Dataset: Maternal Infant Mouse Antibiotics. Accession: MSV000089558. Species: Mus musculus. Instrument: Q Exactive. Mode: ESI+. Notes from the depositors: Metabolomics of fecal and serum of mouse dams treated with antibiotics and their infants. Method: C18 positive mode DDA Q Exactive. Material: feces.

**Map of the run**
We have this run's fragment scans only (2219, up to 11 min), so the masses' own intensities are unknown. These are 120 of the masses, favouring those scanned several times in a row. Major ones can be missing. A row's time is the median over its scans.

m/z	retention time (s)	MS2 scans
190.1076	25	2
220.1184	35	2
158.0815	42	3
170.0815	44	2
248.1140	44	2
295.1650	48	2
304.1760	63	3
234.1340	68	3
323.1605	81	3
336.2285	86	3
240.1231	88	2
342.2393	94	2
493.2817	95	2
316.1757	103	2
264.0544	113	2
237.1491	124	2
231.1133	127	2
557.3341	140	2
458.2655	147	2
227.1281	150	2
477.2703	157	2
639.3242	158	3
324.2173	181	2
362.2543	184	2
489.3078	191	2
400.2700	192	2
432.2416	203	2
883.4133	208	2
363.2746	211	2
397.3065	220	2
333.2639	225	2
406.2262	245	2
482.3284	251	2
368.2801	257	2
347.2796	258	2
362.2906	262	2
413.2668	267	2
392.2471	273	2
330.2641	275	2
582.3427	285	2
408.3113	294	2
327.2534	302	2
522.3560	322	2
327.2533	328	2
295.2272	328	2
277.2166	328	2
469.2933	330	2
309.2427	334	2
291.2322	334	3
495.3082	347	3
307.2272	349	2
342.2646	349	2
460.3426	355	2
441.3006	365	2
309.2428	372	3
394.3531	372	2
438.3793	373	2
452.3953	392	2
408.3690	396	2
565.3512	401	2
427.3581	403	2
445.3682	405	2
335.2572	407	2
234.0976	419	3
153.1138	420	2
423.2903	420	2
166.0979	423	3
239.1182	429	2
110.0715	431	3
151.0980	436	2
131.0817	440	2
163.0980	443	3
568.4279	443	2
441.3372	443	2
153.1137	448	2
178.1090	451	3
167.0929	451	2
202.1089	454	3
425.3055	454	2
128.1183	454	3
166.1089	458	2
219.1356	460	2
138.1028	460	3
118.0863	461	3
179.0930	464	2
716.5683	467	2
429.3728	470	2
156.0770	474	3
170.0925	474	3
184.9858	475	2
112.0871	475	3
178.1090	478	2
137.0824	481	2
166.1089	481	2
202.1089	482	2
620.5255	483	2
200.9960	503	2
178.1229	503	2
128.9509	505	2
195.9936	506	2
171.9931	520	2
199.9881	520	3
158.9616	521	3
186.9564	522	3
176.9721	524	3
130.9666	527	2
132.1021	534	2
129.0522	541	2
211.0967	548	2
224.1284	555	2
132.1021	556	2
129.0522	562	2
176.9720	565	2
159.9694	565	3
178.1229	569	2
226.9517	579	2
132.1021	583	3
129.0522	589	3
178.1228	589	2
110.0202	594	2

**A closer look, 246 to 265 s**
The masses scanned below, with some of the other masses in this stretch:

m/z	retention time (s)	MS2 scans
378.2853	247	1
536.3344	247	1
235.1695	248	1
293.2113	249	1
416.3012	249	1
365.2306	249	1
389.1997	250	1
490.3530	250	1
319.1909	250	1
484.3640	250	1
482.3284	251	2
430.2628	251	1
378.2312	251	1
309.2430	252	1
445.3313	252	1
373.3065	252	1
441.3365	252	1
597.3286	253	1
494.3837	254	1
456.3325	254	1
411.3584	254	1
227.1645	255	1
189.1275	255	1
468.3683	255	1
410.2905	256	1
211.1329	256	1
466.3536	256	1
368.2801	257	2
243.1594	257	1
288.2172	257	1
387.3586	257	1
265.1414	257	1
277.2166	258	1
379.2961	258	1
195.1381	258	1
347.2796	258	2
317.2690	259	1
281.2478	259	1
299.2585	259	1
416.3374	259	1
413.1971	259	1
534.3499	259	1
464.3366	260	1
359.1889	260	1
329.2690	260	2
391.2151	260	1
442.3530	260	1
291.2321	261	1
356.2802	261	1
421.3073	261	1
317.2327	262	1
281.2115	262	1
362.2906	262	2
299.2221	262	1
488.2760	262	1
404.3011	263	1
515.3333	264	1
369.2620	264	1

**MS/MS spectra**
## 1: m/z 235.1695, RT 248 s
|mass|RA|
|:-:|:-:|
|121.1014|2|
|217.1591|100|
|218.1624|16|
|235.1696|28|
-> The ion is C15H23O2+. Confidence 1.00.
Peak formulas, by exact mass:
m/z 217.1591 C15H21O+
m/z 235.1696 precursor

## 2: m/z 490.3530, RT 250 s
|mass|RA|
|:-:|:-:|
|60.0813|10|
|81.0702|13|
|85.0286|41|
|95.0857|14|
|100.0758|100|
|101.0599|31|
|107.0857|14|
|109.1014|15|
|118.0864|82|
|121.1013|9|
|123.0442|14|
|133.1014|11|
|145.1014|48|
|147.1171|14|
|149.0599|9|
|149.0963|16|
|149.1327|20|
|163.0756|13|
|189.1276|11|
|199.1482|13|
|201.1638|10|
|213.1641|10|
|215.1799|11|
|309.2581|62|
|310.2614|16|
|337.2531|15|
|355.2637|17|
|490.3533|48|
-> C29H48NO5+; most likely C29H47NO5 as [M+H]+. No structure assigned. Confidence 0.91.
Possible structures for C29H47NO5 [M+H]+ (probability):
CC(C)C(NC(=O)CCC(C)C1CCC2C3CCC4CC(O)CCC4(C)C3CC(=O)C12C)C(=O)O (in silico), p=12%
not listed, p=88%
Peak formulas, by exact mass:
m/z 60.0813 C3H10N+
m/z 81.0702 C6H9+
m/z 85.0286 C4H5O2+
m/z 95.0857 C7H11+
m/z 100.0758 C5H10NO+
m/z 101.0599 C5H9O2+
m/z 107.0857 C8H11+
m/z 109.1014 C8H13+
m/z 118.0864 C5H12NO2+
m/z 123.0442 C7H7O2+
m/z 133.1014 C10H13+
m/z 145.1014 C11H13+
m/z 147.1171 C11H15+
m/z 149.0599 C9H9O2+
m/z 149.0963 C10H13O+
m/z 149.1327 C11H17+
m/z 163.0756 C10H11O2+
m/z 189.1276 C13H17O+
m/z 199.1482 C15H19+
m/z 201.1638 C15H21+
m/z 213.1641 C16H21+
m/z 215.1799 C16H23+
m/z 309.2581 C23H33+
m/z 355.2637 C24H35O2+
m/z 490.3533 precursor

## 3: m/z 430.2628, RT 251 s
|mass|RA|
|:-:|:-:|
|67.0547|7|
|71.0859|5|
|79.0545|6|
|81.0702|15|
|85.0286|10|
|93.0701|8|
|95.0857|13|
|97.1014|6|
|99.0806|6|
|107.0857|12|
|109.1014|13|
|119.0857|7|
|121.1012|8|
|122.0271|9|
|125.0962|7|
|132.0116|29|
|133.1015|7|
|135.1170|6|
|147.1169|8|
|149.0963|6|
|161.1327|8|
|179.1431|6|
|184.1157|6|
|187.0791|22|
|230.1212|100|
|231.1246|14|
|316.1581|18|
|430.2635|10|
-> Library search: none. Tentative formulas, best first: C22H40NO5S+ 0.70. Under C22H40NO5S+: assigned product ions: 316.1581 C15H26NO4S+, 230.1212 C11H20NO2S+, 187.0791 C9H15O2S+, 184.1157 C10H18NS+, 179.1431 C12H19O+, 161.1327 C12H17+, 149.0963 C10H13O+, 147.1169 C11H15+, 135.1170 C10H15+, 133.1015 C10H13+, 132.0116 C4H6NO2S+, 125.0962 C8H13O+, 122.0271 C3H8NO2S+, 119.0857 C9H11+, 109.1014 C8H13+, 107.0857 C8H11+, 99.0806 C6H11O+, 97.1014 C7H13+, 95.0857 C7H11+, 93.0701 C7H9+, 85.0286 C4H5O2+, 81.0702 C6H9+, 79.0545 C6H7+, 71.0859 C5H11+, 67.0547 C5H7+.

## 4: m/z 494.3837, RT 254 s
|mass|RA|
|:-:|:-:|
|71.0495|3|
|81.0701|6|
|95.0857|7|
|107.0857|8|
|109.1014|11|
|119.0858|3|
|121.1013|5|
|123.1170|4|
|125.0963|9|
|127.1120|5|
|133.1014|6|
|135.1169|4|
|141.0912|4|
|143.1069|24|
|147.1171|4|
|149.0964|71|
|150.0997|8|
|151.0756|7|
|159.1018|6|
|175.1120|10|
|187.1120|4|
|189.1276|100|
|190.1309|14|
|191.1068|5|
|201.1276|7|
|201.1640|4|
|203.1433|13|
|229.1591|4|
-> C29H52NO5+; most likely C29H48O5 as [M+NH4]+. No structure assigned. Confidence 0.92.
Peak formulas, by exact mass:
m/z 81.0701 C6H9+
m/z 95.0857 C7H11+
m/z 107.0857 C8H11+
m/z 109.1014 C8H13+
m/z 125.0963 C8H13O+
m/z 127.1120 C8H15O+
m/z 133.1014 C10H13+
m/z 143.1069 C8H15O2+
m/z 147.1171 C11H15+
m/z 149.0964 C10H13O+
m/z 151.0756 C9H11O2+
m/z 159.1018 C8H15O3+
m/z 175.1120 C12H15O+
m/z 189.1276 C13H17O+
m/z 191.1068 C12H15O2+
m/z 201.1276 C14H17O+
m/z 203.1433 C14H19O+
m/z 229.1591 C16H21O+

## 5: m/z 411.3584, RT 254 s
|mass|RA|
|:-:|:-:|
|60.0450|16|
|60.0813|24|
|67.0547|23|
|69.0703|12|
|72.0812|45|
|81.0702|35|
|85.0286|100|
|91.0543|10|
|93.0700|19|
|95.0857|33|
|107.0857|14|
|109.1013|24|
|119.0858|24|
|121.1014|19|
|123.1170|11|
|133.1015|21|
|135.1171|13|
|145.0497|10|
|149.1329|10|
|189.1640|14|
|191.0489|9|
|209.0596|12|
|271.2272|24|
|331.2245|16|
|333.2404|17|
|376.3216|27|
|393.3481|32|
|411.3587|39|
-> Ion formula probably C24H47N2O3+. Confidence 0.54.
Peak formulas, by exact mass:
m/z 60.0450 C2H6NO+
m/z 60.0813 C3H10N+
m/z 67.0547 C5H7+
m/z 69.0703 C5H9+
m/z 72.0812 C4H10N+
m/z 81.0702 C6H9+
m/z 85.0286 C4H5O2+
m/z 91.0543 C7H7+
m/z 93.0700 C7H9+
m/z 95.0857 C7H11+
m/z 107.0857 C8H11+
m/z 109.1013 C8H13+
m/z 119.0858 C9H11+
m/z 123.1170 C9H15+
m/z 133.1015 C10H13+
m/z 135.1171 C10H15+
m/z 149.1329 C11H17+
m/z 189.1640 C14H21+
m/z 271.2272 C16H31O3+
m/z 376.3216 C24H42NO2+
m/z 393.3481 C24H45N2O2+
m/z 411.3587 precursor

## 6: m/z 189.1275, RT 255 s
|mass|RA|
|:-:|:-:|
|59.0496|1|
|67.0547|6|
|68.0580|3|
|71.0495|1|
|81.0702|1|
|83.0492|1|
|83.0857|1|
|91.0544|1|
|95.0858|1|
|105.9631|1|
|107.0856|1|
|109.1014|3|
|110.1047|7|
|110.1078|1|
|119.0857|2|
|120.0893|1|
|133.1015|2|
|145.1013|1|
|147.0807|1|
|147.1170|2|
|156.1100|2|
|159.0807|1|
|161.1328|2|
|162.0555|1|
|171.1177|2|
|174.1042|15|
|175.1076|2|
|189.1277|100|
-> The ion is C13H17O+. Confidence 0.93.
Possible structures for C13H16O [M+H]+ (probability):
2,2,5,7-tetramethylchromene, Cc1cc(C)c2c(c1)OC(C)(C)C=C2, p=5%
2,6,6-trimethyl-2H-cyclohepta[b]pyran, CC1C=CC2=CC(C)(C)C=CC=C2O1, p=4%
2,6,7,8-tetramethyl-2H-chromene, Cc1cc2c(c(C)c1C)OC(C)C=C2, p=3%
not listed, p=88%
Peak formulas, by exact mass:
m/z 59.0496 C3H7O+
m/z 67.0547 C5H7+
m/z 71.0495 C4H7O+
m/z 81.0702 C6H9+
m/z 83.0492 C5H7O+
m/z 83.0857 C6H11+
m/z 91.0544 C7H7+
m/z 95.0858 C7H11+
m/z 107.0856 C8H11+
m/z 109.1014 C8H13+
m/z 119.0857 C9H11+
m/z 133.1015 C10H13+
m/z 145.1013 C11H13+
m/z 147.0807 C10H11O+
m/z 147.1170 C11H15+
m/z 159.0807 C11H11O+
m/z 161.1328 C12H17+
m/z 171.1177 C13H15+
m/z 174.1042 C12H14O+•
m/z 189.1277 precursor

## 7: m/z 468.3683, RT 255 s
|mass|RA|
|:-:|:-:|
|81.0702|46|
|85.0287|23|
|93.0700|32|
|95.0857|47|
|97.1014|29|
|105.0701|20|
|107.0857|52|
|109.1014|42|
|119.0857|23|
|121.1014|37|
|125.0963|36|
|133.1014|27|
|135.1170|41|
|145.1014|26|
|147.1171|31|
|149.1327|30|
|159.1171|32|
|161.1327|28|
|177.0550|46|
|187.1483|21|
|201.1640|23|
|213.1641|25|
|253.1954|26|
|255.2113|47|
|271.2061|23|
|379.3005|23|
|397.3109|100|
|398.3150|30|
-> C27H50NO5+; most likely C27H46O5 as [M+NH4]+. No structure assigned. Confidence 0.97. Likely class: Steroids and steroid derivatives.
Possible structures for C27H46O5 [M+NH4]+ (probability):
CC(CCCC(C)C1C(O)CC2C3C(O)CC4CC(O)CCC4(C)C3CCC21C)C(=O)O, p=28%
3alpha,7alpha,24-trihydroxy-5beta-cholestan-26-oic acid, CC(CCC(O)C(C)C(=O)O)C1CCC2C3C(O)CC4CC(O)CCC4(C)C3CCC12C, p=3%
not listed, p=69%
Peak formulas, by exact mass:
m/z 81.0702 C6H9+
m/z 85.0287 C4H5O2+
m/z 93.0700 C7H9+
m/z 95.0857 C7H11+
m/z 97.1014 C7H13+
m/z 105.0701 C8H9+
m/z 107.0857 C8H11+
m/z 109.1014 C8H13+
m/z 119.0857 C9H11+
m/z 125.0963 C8H13O+
m/z 133.1014 C10H13+
m/z 135.1170 C10H15+
m/z 145.1014 C11H13+
m/z 147.1171 C11H15+
m/z 149.1327 C11H17+
m/z 159.1171 C12H15+
m/z 161.1327 C12H17+
m/z 177.0550 C10H9O3+
m/z 187.1483 C14H19+
m/z 201.1640 C15H21+
m/z 213.1641 C16H21+
m/z 253.1954 C19H25+
m/z 255.2113 C19H27+
m/z 379.3005 C27H39O+
m/z 397.3109 C27H41O2+

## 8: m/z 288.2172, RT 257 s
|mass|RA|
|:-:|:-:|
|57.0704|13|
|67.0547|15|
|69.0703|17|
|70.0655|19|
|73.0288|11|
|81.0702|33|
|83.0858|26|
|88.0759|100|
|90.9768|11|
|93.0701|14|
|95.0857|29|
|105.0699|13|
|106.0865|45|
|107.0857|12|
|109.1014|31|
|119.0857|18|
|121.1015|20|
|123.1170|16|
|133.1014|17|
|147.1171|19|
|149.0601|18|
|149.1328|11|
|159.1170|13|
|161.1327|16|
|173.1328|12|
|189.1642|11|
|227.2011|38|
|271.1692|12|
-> The ion is C15H30NO4+. Confidence 0.96.
Peak formulas, by exact mass:
m/z 57.0704 C4H9+
m/z 67.0547 C5H7+
m/z 69.0703 C5H9+
m/z 73.0288 C3H5O2+
m/z 81.0702 C6H9+
m/z 83.0858 C6H11+
m/z 93.0701 C7H9+
m/z 95.0857 C7H11+
m/z 105.0699 C8H9+
m/z 107.0857 C8H11+
m/z 109.1014 C8H13+
m/z 119.0857 C9H11+
m/z 123.1170 C9H15+
m/z 133.1014 C10H13+
m/z 147.1171 C11H15+
m/z 149.0601 C9H9O2+
m/z 149.1328 C11H17+
m/z 159.1170 C12H15+
m/z 161.1327 C12H17+
m/z 173.1328 C13H17+
m/z 189.1642 C14H21+
m/z 227.2011 C14H27O2+

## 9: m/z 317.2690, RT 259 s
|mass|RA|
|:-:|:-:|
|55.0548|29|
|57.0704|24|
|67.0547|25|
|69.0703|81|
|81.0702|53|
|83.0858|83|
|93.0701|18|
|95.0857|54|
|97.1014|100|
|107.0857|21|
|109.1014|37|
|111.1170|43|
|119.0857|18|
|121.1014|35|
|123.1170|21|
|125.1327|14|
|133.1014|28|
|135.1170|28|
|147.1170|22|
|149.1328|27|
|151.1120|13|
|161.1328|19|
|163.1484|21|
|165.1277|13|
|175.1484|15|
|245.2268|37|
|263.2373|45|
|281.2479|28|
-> C18H37O4+; most likely C18H36O4 as [M+H]+. No structure assigned. Confidence 0.98.
Peak formulas, by exact mass:
m/z 55.0548 C4H7+
m/z 57.0704 C4H9+
m/z 67.0547 C5H7+
m/z 69.0703 C5H9+
m/z 81.0702 C6H9+
m/z 83.0858 C6H11+
m/z 93.0701 C7H9+
m/z 95.0857 C7H11+
m/z 97.1014 C7H13+
m/z 107.0857 C8H11+
m/z 109.1014 C8H13+
m/z 111.1170 C8H15+
m/z 119.0857 C9H11+
m/z 123.1170 C9H15+
m/z 125.1327 C9H17+
m/z 133.1014 C10H13+
m/z 135.1170 C10H15+
m/z 147.1170 C11H15+
m/z 149.1328 C11H17+
m/z 151.1120 C10H15O+
m/z 161.1328 C12H17+
m/z 163.1484 C12H19+
m/z 165.1277 C11H17O+
m/z 245.2268 C18H29+
m/z 263.2373 C18H31O+
m/z 281.2479 C18H33O2+

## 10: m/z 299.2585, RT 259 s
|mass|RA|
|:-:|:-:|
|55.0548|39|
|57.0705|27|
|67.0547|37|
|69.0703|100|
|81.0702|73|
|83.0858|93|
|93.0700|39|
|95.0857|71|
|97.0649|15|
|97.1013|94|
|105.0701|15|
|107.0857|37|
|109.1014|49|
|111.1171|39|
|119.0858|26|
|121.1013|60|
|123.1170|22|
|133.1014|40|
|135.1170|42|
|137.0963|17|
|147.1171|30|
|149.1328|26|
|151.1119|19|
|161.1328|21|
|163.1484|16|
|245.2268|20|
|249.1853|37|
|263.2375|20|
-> Elutes with scan 9, and together they fit one molecule, C18H36O4, as [M+H]+ there and [M+H-H2O]+ here. The ion is then C18H35O3+.
Peak formulas, by exact mass:
m/z 57.0705 C4H9+
m/z 67.0547 C5H7+
m/z 69.0703 C5H9+
m/z 81.0702 C6H9+
m/z 83.0858 C6H11+
m/z 93.0700 C7H9+
m/z 95.0857 C7H11+
m/z 97.0649 C6H9O+
m/z 97.1013 C7H13+
m/z 105.0701 C8H9+
m/z 107.0857 C8H11+
m/z 109.1014 C8H13+
m/z 111.1171 C8H15+
m/z 119.0858 C9H11+
m/z 123.1170 C9H15+
m/z 133.1014 C10H13+
m/z 135.1170 C10H15+
m/z 137.0963 C9H13O+
m/z 147.1171 C11H15+
m/z 149.1328 C11H17+
m/z 151.1119 C10H15O+
m/z 161.1328 C12H17+
m/z 163.1484 C12H19+
m/z 245.2268 C18H29+
m/z 263.2375 C18H31O+

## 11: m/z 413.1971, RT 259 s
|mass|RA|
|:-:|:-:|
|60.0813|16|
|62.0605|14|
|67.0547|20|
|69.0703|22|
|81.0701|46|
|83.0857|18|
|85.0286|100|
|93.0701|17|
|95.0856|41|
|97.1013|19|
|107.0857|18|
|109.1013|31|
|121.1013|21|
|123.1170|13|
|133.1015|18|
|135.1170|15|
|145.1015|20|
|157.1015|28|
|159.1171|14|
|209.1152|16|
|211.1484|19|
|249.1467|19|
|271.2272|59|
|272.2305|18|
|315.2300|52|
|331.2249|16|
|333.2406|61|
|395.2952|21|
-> C19H34NaO6S+; most likely C19H34O6S as [M+Na]+. No structure assigned. Confidence 0.90.
Peak formulas, by exact mass:
m/z 67.0547 C5H7+
m/z 69.0703 C5H9+
m/z 81.0701 C6H9+
m/z 83.0857 C6H11+
m/z 85.0286 C4H5O2+
m/z 93.0701 C7H9+
m/z 95.0856 C7H11+
m/z 97.1013 C7H13+
m/z 107.0857 C8H11+
m/z 109.1013 C8H13+
m/z 123.1170 C9H15+
m/z 133.1015 C10H13+
m/z 135.1170 C10H15+
m/z 145.1015 C11H13+
m/z 157.1015 C12H13+
m/z 159.1171 C12H15+
m/z 209.1152 C10H18NaO3+
m/z 211.1484 C16H19+
m/z 249.1467 C13H22NaO3+
m/z 271.2272 C16H31O3+
m/z 315.2300 C19H32NaO2+
m/z 331.2249 C19H32NaO3+
m/z 333.2406 C19H34NaO3+

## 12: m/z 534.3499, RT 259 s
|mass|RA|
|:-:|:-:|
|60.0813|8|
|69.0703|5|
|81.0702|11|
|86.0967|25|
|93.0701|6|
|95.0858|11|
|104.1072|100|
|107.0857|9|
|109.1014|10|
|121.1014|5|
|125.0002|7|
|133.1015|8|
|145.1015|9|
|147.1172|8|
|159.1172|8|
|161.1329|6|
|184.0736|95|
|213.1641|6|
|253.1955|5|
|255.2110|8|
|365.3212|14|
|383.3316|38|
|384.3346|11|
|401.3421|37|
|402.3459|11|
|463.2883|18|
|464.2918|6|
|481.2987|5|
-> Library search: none. Formula: undetermined. Fragments with one fitting formula: 161.1329 C12H17+, 159.1172 C12H15+, 147.1172 C11H15+, 145.1015 C11H13+, 133.1015 C10H13+, 109.1014 C8H13+, 107.0857 C8H11+, 104.1072 C5H14NO+, 95.0858 C7H11+, 93.0701 C7H9+, 86.0967 C5H12N+, 81.0702 C6H9+, 69.0703 C5H9+, 60.0813 C3H10N+.

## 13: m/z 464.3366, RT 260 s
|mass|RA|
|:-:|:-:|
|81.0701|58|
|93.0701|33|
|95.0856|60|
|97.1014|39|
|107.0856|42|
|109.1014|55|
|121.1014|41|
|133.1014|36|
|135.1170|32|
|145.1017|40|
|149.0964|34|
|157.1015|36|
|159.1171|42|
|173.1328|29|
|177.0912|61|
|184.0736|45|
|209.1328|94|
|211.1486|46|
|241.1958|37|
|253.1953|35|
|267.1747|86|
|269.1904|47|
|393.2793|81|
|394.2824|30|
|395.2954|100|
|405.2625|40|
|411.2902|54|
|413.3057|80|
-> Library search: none. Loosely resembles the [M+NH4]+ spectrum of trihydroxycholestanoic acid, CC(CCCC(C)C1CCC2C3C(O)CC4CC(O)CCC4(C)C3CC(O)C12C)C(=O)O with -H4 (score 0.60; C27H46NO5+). Tentative formulas, best first: C27H46NO5+ 0.28. Precursor loses C3H9N to 405.2625. Fragments with one fitting formula: 173.1328 C13H17+, 159.1171 C12H15+, 157.1015 C12H13+, 149.0964 C10H13O+, 145.1017 C11H13+, 135.1170 C10H15+, 133.1014 C10H13+, 109.1014 C8H13+, 107.0856 C8H11+, 97.1014 C7H13+, 95.0856 C7H11+, 93.0701 C7H9+, 81.0701 C6H9+.

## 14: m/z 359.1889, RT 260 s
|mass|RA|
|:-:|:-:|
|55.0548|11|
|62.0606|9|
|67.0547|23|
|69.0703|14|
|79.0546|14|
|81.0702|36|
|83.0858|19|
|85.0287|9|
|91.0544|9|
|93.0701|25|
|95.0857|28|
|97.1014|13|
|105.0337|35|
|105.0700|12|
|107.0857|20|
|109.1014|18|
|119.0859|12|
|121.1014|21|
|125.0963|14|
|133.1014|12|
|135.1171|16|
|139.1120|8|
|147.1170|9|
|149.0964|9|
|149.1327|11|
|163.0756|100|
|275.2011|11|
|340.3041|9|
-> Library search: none. Tentative formulas, best first: C18H31O5S+ 0.32; C21H28ClN2O+ 0.22. Fragments with one fitting formula: 149.1327 C11H17+, 149.0964 C10H13O+, 147.1170 C11H15+, 139.1120 C9H15O+, 135.1171 C10H15+, 133.1014 C10H13+, 125.0963 C8H13O+, 119.0859 C9H11+, 109.1014 C8H13+, 107.0857 C8H11+, 105.0700 C8H9+, 97.1014 C7H13+, 95.0857 C7H11+, 93.0701 C7H9+, 91.0544 C7H7+, 85.0287 C4H5O2+, 83.0858 C6H11+, 81.0702 C6H9+, 79.0546 C6H7+, 69.0703 C5H9+, 67.0547 C5H7+, 62.0606 C2H8NO+.

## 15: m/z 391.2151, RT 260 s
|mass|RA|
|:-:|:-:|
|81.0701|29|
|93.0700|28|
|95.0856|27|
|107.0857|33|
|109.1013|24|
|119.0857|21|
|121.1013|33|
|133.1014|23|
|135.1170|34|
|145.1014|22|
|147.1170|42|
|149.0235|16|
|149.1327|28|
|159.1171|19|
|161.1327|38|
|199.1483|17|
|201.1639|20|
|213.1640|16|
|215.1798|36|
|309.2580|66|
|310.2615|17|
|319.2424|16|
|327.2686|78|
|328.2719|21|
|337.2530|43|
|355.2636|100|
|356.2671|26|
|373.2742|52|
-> Elutes with scan 11, and the two masses fit one molecule, C19H34O6S, as [M+Na]+ there and [M+H]+ here. So this ion is probably C19H35O6S+.
Peak formulas, by exact mass:
m/z 81.0701 C6H9+
m/z 93.0700 C7H9+
m/z 95.0856 C7H11+
m/z 107.0857 C8H11+
m/z 109.1013 C8H13+
m/z 119.0857 C9H11+
m/z 133.1014 C10H13+
m/z 135.1170 C10H15+
m/z 145.1014 C11H13+
m/z 147.1170 C11H15+
m/z 149.0235 C8H5O3+
m/z 149.1327 C11H17+
m/z 159.1171 C12H15+
m/z 161.1327 C12H17+
m/z 199.1483 C15H19+
m/z 201.1639 C15H21+
m/z 213.1640 C16H21+
m/z 215.1798 C16H23+

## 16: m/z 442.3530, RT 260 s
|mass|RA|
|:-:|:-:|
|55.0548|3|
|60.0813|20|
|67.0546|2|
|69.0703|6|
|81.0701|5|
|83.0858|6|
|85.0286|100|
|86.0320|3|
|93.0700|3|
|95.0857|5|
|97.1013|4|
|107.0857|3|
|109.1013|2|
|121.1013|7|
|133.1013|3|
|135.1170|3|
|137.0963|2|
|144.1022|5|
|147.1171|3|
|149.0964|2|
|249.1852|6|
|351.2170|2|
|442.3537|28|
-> Lipid: CAR 18:1;O (C25H47NO5, [M+H]+).
Peak formulas, by exact mass:
m/z 60.0813 C3H10N+
m/z 69.0703 C5H9+
m/z 81.0701 C6H9+
m/z 83.0858 C6H11+
m/z 85.0286 C4H5O2+
m/z 95.0857 C7H11+
m/z 97.1013 C7H13+
m/z 144.1022 C7H14NO2+
m/z 442.3537 precursor

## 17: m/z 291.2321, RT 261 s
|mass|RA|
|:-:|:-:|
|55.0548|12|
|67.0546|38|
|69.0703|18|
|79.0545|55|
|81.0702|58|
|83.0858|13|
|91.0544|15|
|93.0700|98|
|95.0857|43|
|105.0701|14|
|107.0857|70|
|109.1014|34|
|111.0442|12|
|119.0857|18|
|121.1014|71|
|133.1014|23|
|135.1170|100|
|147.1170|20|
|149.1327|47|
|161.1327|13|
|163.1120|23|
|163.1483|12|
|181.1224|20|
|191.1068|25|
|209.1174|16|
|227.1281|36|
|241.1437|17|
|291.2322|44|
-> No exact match. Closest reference: FA 18:4 ethyl ester ([M+H]+ 305.2475), shifted by -14.0157 (-CH2). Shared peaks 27, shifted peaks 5. So [M+H]+ of C19H30O2. Suggests one CH2 fewer (demethylated form or lower homolog). The formula is firmer than the structure.
Peak formulas, by exact mass:
m/z 55.0548 C4H7+
m/z 67.0546 C5H7+
m/z 69.0703 C5H9+
m/z 79.0545 C6H7+
m/z 81.0702 C6H9+
m/z 83.0858 C6H11+
m/z 91.0544 C7H7+
m/z 93.0700 C7H9+
m/z 95.0857 C7H11+
m/z 105.0701 C8H9+
m/z 107.0857 C8H11+
m/z 109.1014 C8H13+
m/z 119.0857 C9H11+
m/z 133.1014 C10H13+
m/z 135.1170 C10H15+
m/z 147.1170 C11H15+
m/z 149.1327 C11H17+
m/z 161.1327 C12H17+
m/z 163.1120 C11H15O+
m/z 163.1483 C12H19+
m/z 291.2322 precursor

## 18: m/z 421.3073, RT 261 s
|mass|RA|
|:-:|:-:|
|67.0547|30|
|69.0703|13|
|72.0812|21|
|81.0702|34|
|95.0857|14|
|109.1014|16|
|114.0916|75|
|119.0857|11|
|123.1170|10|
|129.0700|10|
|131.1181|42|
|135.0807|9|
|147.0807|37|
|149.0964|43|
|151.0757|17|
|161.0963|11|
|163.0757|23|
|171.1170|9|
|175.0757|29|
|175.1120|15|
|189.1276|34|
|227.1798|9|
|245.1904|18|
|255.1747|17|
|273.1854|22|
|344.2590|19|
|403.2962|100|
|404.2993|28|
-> C24H41N2O4+; most likely C24H40N2O4 as [M+H]+. No structure assigned. Confidence 0.83.
Peak formulas, by exact mass:
m/z 67.0547 C5H7+
m/z 69.0703 C5H9+
m/z 72.0812 C4H10N+
m/z 81.0702 C6H9+
m/z 95.0857 C7H11+
m/z 109.1014 C8H13+
m/z 114.0916 C6H12NO+
m/z 119.0857 C9H11+
m/z 123.1170 C9H15+
m/z 129.0700 C10H9+
m/z 131.1181 C6H15N2O+
m/z 135.0807 C9H11O+
m/z 147.0807 C10H11O+
m/z 149.0964 C10H13O+
m/z 151.0757 C9H11O2+
m/z 161.0963 C11H13O+
m/z 163.0757 C10H11O2+
m/z 171.1170 C13H15+
m/z 175.0757 C11H11O2+
m/z 175.1120 C12H15O+
m/z 189.1276 C13H17O+
m/z 227.1798 C17H23+
m/z 245.1904 C17H25O+
m/z 273.1854 C18H25O2+
m/z 344.2590 C22H34NO2+
m/z 403.2962 C24H39N2O3+

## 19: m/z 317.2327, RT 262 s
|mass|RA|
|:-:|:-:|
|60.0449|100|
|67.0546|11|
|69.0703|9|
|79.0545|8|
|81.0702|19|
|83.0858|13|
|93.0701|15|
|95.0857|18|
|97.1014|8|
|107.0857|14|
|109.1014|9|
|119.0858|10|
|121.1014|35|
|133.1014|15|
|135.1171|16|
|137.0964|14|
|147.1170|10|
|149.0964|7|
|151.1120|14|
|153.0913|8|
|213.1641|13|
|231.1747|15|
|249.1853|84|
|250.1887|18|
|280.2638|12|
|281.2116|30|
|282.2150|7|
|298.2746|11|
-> C17H33O5+; most likely C17H32O5 as [M+H]+. No structure assigned. Confidence 0.77.
Peak formulas, by exact mass:
m/z 67.0546 C5H7+
m/z 69.0703 C5H9+
m/z 79.0545 C6H7+
m/z 81.0702 C6H9+
m/z 83.0858 C6H11+
m/z 93.0701 C7H9+
m/z 95.0857 C7H11+
m/z 97.1014 C7H13+
m/z 107.0857 C8H11+
m/z 109.1014 C8H13+
m/z 119.0858 C9H11+
m/z 133.1014 C10H13+
m/z 135.1171 C10H15+
m/z 137.0964 C9H13O+
m/z 147.1170 C11H15+
m/z 149.0964 C10H13O+
m/z 151.1120 C10H15O+
m/z 153.0913 C9H13O2+
m/z 213.1641 C16H21+
m/z 231.1747 C16H23O+
m/z 249.1853 C16H25O2+
m/z 281.2116 C17H29O3+

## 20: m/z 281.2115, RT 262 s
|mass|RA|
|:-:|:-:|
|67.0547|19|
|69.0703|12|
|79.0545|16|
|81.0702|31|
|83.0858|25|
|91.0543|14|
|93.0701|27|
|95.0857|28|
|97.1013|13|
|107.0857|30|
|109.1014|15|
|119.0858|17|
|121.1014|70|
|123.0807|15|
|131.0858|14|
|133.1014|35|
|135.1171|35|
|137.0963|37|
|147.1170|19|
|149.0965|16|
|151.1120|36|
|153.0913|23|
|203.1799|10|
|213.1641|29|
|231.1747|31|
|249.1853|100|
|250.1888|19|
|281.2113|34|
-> Comes out with scan 19, and the two masses fit one molecule, C17H32O5, as [M+H]+ there and [M+H-2H2O]+ here. So this ion is probably C17H29O3+.
Peak formulas, by exact mass:
m/z 67.0547 C5H7+
m/z 69.0703 C5H9+
m/z 79.0545 C6H7+
m/z 81.0702 C6H9+
m/z 83.0858 C6H11+
m/z 91.0543 C7H7+
m/z 93.0701 C7H9+
m/z 95.0857 C7H11+
m/z 97.1013 C7H13+
m/z 107.0857 C8H11+
m/z 109.1014 C8H13+
m/z 119.0858 C9H11+
m/z 123.0807 C8H11O+
m/z 131.0858 C10H11+
m/z 133.1014 C10H13+
m/z 135.1171 C10H15+
m/z 137.0963 C9H13O+
m/z 147.1170 C11H15+
m/z 149.0965 C10H13O+
m/z 151.1120 C10H15O+
m/z 153.0913 C9H13O2+
m/z 203.1799 C15H23+
m/z 213.1641 C16H21+
m/z 231.1747 C16H23O+
m/z 249.1853 C16H25O2+
m/z 281.2113 precursor

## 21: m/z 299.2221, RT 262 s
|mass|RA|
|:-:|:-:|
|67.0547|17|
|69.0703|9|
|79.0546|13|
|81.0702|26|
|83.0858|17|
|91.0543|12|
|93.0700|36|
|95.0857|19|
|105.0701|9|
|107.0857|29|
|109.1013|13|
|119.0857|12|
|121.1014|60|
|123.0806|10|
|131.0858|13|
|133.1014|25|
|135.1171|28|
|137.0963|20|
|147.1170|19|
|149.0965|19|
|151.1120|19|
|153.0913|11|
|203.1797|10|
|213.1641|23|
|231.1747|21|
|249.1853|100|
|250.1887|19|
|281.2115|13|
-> Elutes with scan 19, and together they fit one molecule, C17H32O5, as [M+H]+ there and [M+H-H2O]+ here. The ion is then C17H31O4+.
Peak formulas, by exact mass:
m/z 67.0547 C5H7+
m/z 69.0703 C5H9+
m/z 79.0546 C6H7+
m/z 81.0702 C6H9+
m/z 83.0858 C6H11+
m/z 91.0543 C7H7+
m/z 93.0700 C7H9+
m/z 95.0857 C7H11+
m/z 105.0701 C8H9+
m/z 107.0857 C8H11+
m/z 109.1013 C8H13+
m/z 119.0857 C9H11+
m/z 123.0806 C8H11O+
m/z 131.0858 C10H11+
m/z 133.1014 C10H13+
m/z 135.1171 C10H15+
m/z 137.0963 C9H13O+
m/z 147.1170 C11H15+
m/z 149.0965 C10H13O+
m/z 151.1120 C10H15O+
m/z 153.0913 C9H13O2+
m/z 203.1797 C15H23+
m/z 213.1641 C16H21+
m/z 231.1747 C16H23O+
m/z 249.1853 C16H25O2+
m/z 281.2115 C17H29O3+

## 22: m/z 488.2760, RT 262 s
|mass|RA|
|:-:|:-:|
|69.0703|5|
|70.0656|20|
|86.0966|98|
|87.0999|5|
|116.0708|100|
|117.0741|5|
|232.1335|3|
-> Ion formula probably C26H38N3O6+. Confidence 0.88. Likely class: Carboxylic acids and derivatives.
Peak formulas, by exact mass:
m/z 69.0703 C5H9+
m/z 70.0656 C4H8N+
m/z 86.0966 C5H12N+
m/z 116.0708 C5H10NO2+

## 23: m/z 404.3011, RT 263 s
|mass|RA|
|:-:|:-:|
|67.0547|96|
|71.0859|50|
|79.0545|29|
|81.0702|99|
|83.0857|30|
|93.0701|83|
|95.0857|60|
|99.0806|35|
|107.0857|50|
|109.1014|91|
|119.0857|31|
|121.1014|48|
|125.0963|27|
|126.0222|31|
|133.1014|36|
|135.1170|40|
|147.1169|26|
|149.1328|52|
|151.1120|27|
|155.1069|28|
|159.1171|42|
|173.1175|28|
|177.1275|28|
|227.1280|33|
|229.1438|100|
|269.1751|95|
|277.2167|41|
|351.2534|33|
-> C21H42NO6+; most likely C21H38O6 as [M+NH4]+. No structure assigned. Confidence 0.95.
Peak formulas, by exact mass:
m/z 67.0547 C5H7+
m/z 71.0859 C5H11+
m/z 79.0545 C6H7+
m/z 81.0702 C6H9+
m/z 83.0857 C6H11+
m/z 93.0701 C7H9+
m/z 95.0857 C7H11+
m/z 99.0806 C6H11O+
m/z 107.0857 C8H11+
m/z 109.1014 C8H13+
m/z 119.0857 C9H11+
m/z 125.0963 C8H13O+
m/z 133.1014 C10H13+
m/z 135.1170 C10H15+
m/z 147.1169 C11H15+
m/z 149.1328 C11H17+
m/z 151.1120 C10H15O+
m/z 155.1069 C9H15O2+
m/z 159.1171 C12H15+
m/z 173.1175 C9H17O3+
m/z 177.1275 C12H17O+
m/z 229.1438 C12H21O4+
m/z 277.2167 C18H29O2+
m/z 351.2534 C21H35O4+

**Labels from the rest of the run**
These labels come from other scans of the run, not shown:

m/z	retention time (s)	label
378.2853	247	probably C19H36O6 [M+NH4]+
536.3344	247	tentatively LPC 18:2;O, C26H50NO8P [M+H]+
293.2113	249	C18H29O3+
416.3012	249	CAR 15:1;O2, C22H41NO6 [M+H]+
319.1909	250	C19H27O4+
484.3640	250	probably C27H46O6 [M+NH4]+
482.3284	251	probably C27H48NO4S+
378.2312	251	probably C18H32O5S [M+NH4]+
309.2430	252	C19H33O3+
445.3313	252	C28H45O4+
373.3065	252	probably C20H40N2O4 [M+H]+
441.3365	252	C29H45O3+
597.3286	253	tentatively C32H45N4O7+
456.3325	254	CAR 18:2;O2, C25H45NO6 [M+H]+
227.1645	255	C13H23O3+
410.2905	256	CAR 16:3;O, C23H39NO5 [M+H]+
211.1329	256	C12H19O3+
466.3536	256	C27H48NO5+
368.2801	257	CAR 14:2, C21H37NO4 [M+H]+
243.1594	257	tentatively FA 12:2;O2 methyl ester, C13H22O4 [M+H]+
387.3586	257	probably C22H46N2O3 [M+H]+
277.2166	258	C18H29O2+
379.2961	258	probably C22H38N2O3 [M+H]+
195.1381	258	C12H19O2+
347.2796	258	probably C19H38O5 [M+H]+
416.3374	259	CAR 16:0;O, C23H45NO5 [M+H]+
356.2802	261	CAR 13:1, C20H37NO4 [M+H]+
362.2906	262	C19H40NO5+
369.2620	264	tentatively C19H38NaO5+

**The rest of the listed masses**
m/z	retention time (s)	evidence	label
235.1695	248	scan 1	C15H23O2+
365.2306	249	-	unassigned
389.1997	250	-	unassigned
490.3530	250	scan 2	probably C29H47NO5 [M+H]+
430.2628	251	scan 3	unassigned
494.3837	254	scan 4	probably C29H48O5 [M+NH4]+
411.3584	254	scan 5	tentatively C24H47N2O3+
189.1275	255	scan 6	C13H17O+
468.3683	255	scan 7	probably C27H46O5 [M+NH4]+
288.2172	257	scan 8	C15H30NO4+
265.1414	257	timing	probably [M+Na]+ of the molecule that gives 243.1594 (tentatively FA 12:2;O2 methyl ester)
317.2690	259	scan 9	probably C18H36O4 [M+H]+
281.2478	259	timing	probably [M+H-2H2O]+ of the molecule that gives 317.2690 (C18H36O4)
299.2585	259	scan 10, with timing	probably [M+H-H2O]+ of the molecule that gives 317.2690 (C18H36O4)
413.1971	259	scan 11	probably C19H34O6S [M+Na]+
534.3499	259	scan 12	unassigned
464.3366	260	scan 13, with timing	probably [M+Na]+ of the molecule that gives 442.3530 (CAR 18:1;O)
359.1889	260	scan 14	unassigned
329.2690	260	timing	probably [M+H-H2O]+ of the molecule that gives 347.2796 (C19H38O5)
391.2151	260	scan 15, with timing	probably [M+H]+ of the molecule that gives 413.1971 (C19H34O6S)
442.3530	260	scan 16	CAR 18:1;O, C25H47NO5 [M+H]+
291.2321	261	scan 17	probably C19H30O2 [M+H]+
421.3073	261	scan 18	probably C24H40N2O4 [M+H]+
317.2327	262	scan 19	probably C17H32O5 [M+H]+
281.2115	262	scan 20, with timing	probably [M+H-2H2O]+ of the molecule that gives 317.2327 (C17H32O5)
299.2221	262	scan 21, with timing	probably [M+H-H2O]+ of the molecule that gives 317.2327 (C17H32O5)
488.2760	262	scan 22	tentatively C26H38N3O6+
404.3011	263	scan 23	probably C21H38O6 [M+NH4]+
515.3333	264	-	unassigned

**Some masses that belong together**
- At 257 s, 2 masses probably come from one molecule, tentatively FA 12:2;O2 methyl ester (C13H22O4): 243.1594 [M+H]+ and 265.1414 [M+Na]+.
- At 258 s, 2 masses probably come from one molecule, C19H38O5: 347.2796 [M+H]+ and 329.2690 [M+H-H2O]+.
- At 259 s, 3 masses probably come from one molecule, C18H36O4: 317.2690 [M+H]+, 299.2585 [M+H-H2O]+ and 281.2478 [M+H-2H2O]+.
- At 259 s, 2 masses probably come from one molecule, C19H34O6S: 413.1971 [M+Na]+ and 391.2151 [M+H]+.
- At 260 s, 2 masses probably come from one molecule, CAR 18:1;O (C25H47NO5): 442.3530 [M+H]+ and 464.3366 [M+Na]+.
- At 262 s, 3 masses probably come from one molecule, C17H32O5: 317.2327 [M+H]+, 299.2221 [M+H-H2O]+ and 281.2115 [M+H-2H2O]+.